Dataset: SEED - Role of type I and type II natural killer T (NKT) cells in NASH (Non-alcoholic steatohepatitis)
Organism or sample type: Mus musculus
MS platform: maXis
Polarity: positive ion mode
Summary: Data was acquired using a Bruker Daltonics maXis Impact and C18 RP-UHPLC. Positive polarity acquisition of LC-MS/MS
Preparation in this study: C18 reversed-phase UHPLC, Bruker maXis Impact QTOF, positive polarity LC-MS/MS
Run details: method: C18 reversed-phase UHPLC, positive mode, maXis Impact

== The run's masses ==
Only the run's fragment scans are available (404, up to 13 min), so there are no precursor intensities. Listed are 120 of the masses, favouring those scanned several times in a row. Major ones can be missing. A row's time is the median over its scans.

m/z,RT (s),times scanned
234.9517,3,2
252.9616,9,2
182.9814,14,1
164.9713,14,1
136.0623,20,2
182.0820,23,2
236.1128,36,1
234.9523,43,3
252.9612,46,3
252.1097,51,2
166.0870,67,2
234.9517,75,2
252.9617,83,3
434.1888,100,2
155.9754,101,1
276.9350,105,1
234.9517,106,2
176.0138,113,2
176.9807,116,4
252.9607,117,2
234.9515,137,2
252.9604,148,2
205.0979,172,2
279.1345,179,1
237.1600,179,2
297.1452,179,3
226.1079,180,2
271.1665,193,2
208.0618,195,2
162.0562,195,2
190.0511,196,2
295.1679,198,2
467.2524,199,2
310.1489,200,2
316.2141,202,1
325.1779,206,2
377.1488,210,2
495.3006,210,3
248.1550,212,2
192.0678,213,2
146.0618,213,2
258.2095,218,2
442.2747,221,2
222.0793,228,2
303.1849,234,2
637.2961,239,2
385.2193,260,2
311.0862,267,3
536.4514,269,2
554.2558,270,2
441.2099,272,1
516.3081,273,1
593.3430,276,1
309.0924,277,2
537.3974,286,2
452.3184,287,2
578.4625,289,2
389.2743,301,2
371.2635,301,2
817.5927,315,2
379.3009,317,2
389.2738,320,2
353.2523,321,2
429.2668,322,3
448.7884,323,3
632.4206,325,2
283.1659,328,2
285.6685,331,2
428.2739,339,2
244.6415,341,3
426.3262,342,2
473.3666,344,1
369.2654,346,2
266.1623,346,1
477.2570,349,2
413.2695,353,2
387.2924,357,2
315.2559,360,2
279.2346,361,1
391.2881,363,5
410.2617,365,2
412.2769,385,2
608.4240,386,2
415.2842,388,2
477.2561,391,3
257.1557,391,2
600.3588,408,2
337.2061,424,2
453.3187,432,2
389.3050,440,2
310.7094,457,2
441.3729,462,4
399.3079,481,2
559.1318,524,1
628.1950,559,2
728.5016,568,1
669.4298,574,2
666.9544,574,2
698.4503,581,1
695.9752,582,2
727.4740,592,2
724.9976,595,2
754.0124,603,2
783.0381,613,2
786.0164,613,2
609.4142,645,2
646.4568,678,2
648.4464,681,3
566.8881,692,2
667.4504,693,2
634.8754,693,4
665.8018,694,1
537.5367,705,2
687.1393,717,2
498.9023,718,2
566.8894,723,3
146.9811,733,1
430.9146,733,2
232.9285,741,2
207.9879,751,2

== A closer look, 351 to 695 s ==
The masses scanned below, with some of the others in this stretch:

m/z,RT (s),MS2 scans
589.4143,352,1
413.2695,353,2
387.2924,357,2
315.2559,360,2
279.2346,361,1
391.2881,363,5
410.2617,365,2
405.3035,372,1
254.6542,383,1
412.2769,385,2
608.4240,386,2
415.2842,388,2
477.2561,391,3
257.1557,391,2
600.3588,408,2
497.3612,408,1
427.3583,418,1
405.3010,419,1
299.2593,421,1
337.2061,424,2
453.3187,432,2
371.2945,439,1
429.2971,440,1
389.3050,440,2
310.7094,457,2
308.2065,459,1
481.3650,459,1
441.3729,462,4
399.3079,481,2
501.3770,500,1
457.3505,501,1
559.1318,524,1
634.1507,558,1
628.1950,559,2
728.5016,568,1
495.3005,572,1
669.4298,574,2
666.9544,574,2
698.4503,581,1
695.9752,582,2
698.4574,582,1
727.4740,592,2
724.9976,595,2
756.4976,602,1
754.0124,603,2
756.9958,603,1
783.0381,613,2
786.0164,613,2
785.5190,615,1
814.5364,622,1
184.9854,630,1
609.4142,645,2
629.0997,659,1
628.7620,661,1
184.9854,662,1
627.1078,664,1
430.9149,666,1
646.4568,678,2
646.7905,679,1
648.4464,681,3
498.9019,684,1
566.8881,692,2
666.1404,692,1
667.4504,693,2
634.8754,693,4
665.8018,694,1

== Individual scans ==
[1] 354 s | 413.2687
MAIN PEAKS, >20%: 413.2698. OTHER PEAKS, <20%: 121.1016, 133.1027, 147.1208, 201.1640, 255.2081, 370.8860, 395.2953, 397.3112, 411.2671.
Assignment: The ion is C24H38NaO4+. This scan alone may not settle the call.

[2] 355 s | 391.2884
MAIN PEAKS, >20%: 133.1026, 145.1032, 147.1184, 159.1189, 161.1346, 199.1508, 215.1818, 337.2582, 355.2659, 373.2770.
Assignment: C24H39O4+; most likely C24H38O4 as [M+H]+. No structure assigned. This scan alone may not settle the call.
Peaks: m/z 133.1026 C10H13+; m/z 145.1032 C11H13+; m/z 147.1184 C11H15+; m/z 159.1189 C12H15+; m/z 161.1346 C12H17+; m/z 199.1508 C15H19+; m/z 215.1818 C16H23+; m/z 337.2582 C24H33O+; m/z 355.2659 C24H35O2+; m/z 373.2770 C24H37O3+

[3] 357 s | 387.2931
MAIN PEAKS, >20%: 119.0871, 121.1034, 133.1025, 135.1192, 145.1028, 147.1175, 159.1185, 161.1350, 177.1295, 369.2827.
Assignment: The ion is C25H39O3+. This scan alone may not settle the call.
Peaks: m/z 119.0871 C9H11+; m/z 121.1034 C9H13+; m/z 133.1025 C10H13+; m/z 135.1192 C10H15+; m/z 145.1028 C11H13+; m/z 147.1175 C11H15+; m/z 159.1185 C12H15+; m/z 161.1350 C12H17+; m/z 177.1295 C12H17O+; m/z 369.2827 C25H37O2+

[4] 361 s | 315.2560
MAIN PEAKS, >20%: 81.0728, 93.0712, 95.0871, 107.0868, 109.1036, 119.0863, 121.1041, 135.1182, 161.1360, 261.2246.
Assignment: C18H35O4+; most likely C18H34O4 as [M+H]+. No structure assigned.
Peaks: m/z 93.0712 C7H9+; m/z 95.0871 C7H11+; m/z 107.0868 C8H11+; m/z 109.1036 C8H13+; m/z 119.0863 C9H11+; m/z 135.1182 C10H15+; m/z 261.2246 C18H29O+
Candidates for C18H34O4 [M+H]+, with the chance of each: 11% 18-hydroxy-(9,10)-epoxy-octadecanoate, O=C(O)CCCCCCCC1OC1CCCCCCCCO; 89% something else

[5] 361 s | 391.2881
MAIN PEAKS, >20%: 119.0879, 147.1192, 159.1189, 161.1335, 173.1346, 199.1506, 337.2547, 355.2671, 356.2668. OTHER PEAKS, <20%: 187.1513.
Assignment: The ion is C24H39O4+. This scan alone may not settle the call.
Peaks: m/z 119.0879 C9H11+; m/z 147.1192 C11H15+; m/z 159.1189 C12H15+; m/z 161.1335 C12H17+; m/z 173.1346 C13H17+; m/z 187.1513 C14H19+; m/z 199.1506 C15H19+; m/z 337.2547 C24H33O+; m/z 355.2671 C24H35O2+

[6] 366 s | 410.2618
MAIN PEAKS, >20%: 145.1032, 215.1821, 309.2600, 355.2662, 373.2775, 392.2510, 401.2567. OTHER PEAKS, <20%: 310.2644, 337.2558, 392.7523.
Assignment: Losses from the precursor: H2O to 392.2510. No formula scored well. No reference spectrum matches.

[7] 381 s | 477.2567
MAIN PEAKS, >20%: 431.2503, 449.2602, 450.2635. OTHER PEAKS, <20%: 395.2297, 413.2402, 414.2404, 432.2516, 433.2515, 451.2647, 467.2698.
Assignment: Losses from the precursor: CO to 449.2602, CH2O2 to 431.2503, CH2O2 + H2O to 413.2402. Tentative formulas, best first: C29H37N2O2S+, score 0.09; C25H37N2O7+, score 0.09. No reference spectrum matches.

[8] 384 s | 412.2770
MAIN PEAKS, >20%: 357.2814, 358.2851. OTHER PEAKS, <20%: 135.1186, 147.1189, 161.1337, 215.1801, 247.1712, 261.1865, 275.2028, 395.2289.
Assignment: Low-mass fragments fit 135.1186 C10H15+. No formula scored well. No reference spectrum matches.

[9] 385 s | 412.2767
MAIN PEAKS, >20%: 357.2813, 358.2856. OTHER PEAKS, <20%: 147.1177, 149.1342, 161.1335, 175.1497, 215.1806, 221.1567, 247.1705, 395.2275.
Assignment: Low-mass fragments fit 149.1342 C11H17+. No formula scored well. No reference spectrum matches.

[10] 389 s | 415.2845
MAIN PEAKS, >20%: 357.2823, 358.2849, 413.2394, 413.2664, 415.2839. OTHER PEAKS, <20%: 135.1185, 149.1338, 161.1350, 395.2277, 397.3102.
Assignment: [M+Na]+ of C24H40O4; probably ChenoDeoxyCholic acid, CC(CCC(=O)O)C1CCC2C3C(O)CC4CC(O)CCC4(C)C3CCC12C or a near isomer.
Peaks: m/z 135.1185 C10H15+; m/z 149.1338 C11H17+; m/z 161.1350 C12H17+; m/z 415.2839 precursor

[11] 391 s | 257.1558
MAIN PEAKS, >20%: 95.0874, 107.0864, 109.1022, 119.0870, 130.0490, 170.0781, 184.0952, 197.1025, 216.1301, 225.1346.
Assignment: Low-mass fragments fit 95.0874 C7H11+. Tentative formulas, best first: C14H25O2S+, score 0.25. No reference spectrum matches.

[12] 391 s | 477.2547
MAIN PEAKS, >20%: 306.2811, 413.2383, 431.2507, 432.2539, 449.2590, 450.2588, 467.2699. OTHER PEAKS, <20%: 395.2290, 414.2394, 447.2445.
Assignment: Losses from the precursor: CO to 449.2590, CH2O to 447.2445, CH2O2 to 431.2507, CH2O2 + H2O to 413.2383. Tentative formulas, best first: C24H37N4O4S+, score 0.12. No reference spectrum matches.

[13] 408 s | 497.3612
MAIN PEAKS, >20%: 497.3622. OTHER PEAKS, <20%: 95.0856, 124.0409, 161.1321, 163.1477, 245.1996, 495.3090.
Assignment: Tentative composition C30H50NaO4+. This scan alone may not settle the call.

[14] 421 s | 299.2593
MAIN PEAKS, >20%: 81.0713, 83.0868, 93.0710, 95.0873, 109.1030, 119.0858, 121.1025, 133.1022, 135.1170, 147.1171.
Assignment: A weak lead: FA 18:1;O, C18H34O3, [M+H]+.
Peaks: m/z 81.0713 C6H9+; m/z 83.0868 C6H11+; m/z 93.0710 C7H9+; m/z 95.0873 C7H11+; m/z 109.1030 C8H13+; m/z 119.0858 C9H11+; m/z 121.1025 C9H13+; m/z 133.1022 C10H13+; m/z 135.1170 C10H15+; m/z 147.1171 C11H15+

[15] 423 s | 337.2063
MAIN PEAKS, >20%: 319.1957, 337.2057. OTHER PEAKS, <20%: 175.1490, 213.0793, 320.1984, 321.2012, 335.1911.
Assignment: Losses from the precursor: H2O to 319.1957. Tentative formulas, best first: C20H25N4O+, score 0.18. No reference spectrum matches.

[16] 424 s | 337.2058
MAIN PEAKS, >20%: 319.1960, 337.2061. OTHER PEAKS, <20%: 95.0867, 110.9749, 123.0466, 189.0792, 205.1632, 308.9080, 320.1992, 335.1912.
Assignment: Losses from the precursor: H2O to 319.1960. Tentative formulas, best first: C19H29O5+, score 0.53; C16H33O5S+, score 0.08. If right, neutral C19H28O5, [M+H]+. Assuming C19H29O5+: fragment formulas: 319.1960 C19H27O4+, 189.0792 C8H13O5+, 123.0466 C7H7O2+, 95.0867 C7H11+. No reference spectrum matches.

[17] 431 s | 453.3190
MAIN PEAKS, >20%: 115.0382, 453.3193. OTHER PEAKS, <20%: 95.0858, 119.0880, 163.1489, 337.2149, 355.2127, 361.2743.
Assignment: C24H46NaO6+; most likely C24H46O6 as [M+Na]+. No structure assigned.
Peaks: m/z 95.0858 C7H11+; m/z 119.0880 C9H11+; m/z 163.1489 C12H19+; m/z 355.2127 C17H32NaO6+; m/z 453.3193 precursor

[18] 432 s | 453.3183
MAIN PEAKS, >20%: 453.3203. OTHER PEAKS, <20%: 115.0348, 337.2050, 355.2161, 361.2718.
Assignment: C24H46NaO6+; most likely C24H46O6 as [M+Na]+. No structure assigned.

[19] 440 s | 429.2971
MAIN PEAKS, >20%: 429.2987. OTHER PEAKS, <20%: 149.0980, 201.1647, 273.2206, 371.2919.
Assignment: [M+Na]+ of C25H42O4; probably Methyl Deoxycholate, COC(=O)CCC(C)C1CCC2C3CCC4CC(O)CCC4(C)C3CC(O)C12C or a near isomer. Another ion of the same compound would help confirm this.
Peaks: m/z 149.0980 C10H13O+; m/z 371.2919 C23H40NaO2+; m/z 429.2987 precursor

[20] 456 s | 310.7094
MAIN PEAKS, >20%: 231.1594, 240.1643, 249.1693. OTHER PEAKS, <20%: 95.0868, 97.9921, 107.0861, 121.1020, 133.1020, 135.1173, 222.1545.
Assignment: Low-mass fragments fit 95.0868 C7H11+. No formula scored well. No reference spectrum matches.

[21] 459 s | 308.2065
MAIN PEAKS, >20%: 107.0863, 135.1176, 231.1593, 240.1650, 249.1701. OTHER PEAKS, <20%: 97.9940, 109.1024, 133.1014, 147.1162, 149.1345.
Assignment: Low-mass fragments fit 149.1345 C11H17+. No formula scored well. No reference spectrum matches.

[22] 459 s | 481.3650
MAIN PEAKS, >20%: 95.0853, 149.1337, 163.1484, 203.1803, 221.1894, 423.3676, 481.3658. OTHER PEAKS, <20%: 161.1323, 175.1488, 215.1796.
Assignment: C30H50NaO3+; most likely C30H50O3 as [M+Na]+. No structure assigned.
Peaks: m/z 149.1337 C11H17+; m/z 481.3658 precursor

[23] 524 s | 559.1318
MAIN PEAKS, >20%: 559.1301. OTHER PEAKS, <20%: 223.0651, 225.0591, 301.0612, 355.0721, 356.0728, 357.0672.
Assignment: Reads as siloxane background ion. This scan alone may not settle the call.

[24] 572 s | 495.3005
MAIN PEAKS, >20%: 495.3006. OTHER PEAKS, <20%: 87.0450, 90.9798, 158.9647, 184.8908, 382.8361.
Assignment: Tentative composition C33H39N2O2+. This scan alone may not settle the call.

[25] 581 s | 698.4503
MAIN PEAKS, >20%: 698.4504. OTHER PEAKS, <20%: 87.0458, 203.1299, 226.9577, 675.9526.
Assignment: Reads as siloxane background ion. This scan alone may not settle the call.

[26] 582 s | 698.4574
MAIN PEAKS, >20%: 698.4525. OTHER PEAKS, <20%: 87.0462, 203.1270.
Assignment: Reads as siloxane background ion. This scan alone may not settle the call.

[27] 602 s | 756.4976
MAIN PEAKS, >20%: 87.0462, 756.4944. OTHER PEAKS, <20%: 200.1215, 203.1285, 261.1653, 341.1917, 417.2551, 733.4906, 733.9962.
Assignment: Low-mass fragments fit 87.0462 C4H7O2+. Tentative formulas, best first: C44H71NO7P+, score 0.09. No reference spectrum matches.

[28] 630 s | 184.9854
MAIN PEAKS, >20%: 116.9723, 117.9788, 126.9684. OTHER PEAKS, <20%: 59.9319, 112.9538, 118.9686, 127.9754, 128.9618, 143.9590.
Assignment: Reads as inorganic or metal-containing ion.

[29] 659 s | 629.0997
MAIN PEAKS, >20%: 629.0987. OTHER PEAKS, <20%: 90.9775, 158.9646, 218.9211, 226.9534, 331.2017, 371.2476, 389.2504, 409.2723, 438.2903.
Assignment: Reads as inorganic or metal-containing ion.

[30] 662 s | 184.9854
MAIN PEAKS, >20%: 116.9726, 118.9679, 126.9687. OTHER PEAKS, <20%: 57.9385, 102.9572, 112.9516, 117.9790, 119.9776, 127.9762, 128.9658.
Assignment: Reads as inorganic or metal-containing ion.

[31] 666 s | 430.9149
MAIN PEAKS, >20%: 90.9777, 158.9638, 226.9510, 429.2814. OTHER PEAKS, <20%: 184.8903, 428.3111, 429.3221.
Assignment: Reads as salt cluster ion.

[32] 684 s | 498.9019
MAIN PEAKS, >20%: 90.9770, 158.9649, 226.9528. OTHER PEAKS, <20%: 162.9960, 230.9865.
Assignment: Reads as salt cluster ion.

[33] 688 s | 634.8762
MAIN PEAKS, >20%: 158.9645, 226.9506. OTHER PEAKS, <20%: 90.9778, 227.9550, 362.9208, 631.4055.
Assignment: Reads as salt cluster ion.

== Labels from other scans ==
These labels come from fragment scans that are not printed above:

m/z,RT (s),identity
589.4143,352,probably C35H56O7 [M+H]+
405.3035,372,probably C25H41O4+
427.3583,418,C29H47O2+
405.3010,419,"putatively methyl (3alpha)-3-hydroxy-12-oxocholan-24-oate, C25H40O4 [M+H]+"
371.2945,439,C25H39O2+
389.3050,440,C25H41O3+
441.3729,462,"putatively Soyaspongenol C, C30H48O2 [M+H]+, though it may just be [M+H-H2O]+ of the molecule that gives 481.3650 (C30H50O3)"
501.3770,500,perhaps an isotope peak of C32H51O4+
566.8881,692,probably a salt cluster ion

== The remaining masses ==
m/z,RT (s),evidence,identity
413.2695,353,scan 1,probably C24H38NaO4+
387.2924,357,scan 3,probably C25H39O3+
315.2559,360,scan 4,probably C18H34O4 [M+H]+
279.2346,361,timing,probably [M+H-2H2O]+ of the molecule that gives 315.2559 (C18H34O4)
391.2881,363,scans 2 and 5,probably C24H38O4 [M+H]+
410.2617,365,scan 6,no label
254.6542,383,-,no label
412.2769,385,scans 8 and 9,no label
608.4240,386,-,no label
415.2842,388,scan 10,"likely ChenoDeoxyCholic acid or an isomer, C24H40O4 [M+Na]+"
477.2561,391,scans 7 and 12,no label
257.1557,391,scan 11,no label
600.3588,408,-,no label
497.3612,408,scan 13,tentatively C30H50NaO4+
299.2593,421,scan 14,"tentatively FA 18:1;O, C18H34O3 [M+H]+"
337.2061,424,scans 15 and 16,no label
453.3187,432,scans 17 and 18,probably C24H46O6 [M+Na]+
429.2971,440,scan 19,"likely Methyl Deoxycholate or an isomer, C25H42O4 [M+Na]+"
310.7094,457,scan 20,no label
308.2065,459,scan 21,no label
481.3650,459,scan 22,probably C30H50O3 [M+Na]+
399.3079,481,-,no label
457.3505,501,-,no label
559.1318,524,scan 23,probably a siloxane background ion
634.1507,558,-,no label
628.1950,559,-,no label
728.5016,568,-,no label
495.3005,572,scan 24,tentatively C33H39N2O2+
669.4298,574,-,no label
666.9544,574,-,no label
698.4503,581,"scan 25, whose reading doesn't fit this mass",no label
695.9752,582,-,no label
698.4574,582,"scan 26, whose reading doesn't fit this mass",no label
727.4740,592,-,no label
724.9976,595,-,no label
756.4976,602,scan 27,no label
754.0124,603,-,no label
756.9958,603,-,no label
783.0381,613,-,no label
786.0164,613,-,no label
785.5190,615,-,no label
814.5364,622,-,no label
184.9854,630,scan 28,probably an inorganic or metal-containing ion
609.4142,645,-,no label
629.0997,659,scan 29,probably an inorganic or metal-containing ion
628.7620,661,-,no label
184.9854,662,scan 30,probably an inorganic or metal-containing ion
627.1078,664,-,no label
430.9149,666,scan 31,probably a salt cluster ion
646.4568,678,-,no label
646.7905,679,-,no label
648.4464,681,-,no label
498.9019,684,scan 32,probably a salt cluster ion
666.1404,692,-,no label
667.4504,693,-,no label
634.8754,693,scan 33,probably a salt cluster ion
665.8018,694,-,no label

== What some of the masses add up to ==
- At 360 s, 2 masses probably come from one molecule, C18H34O4: 315.2559 [M+H]+ and 279.2346 [M+H-2H2O]+.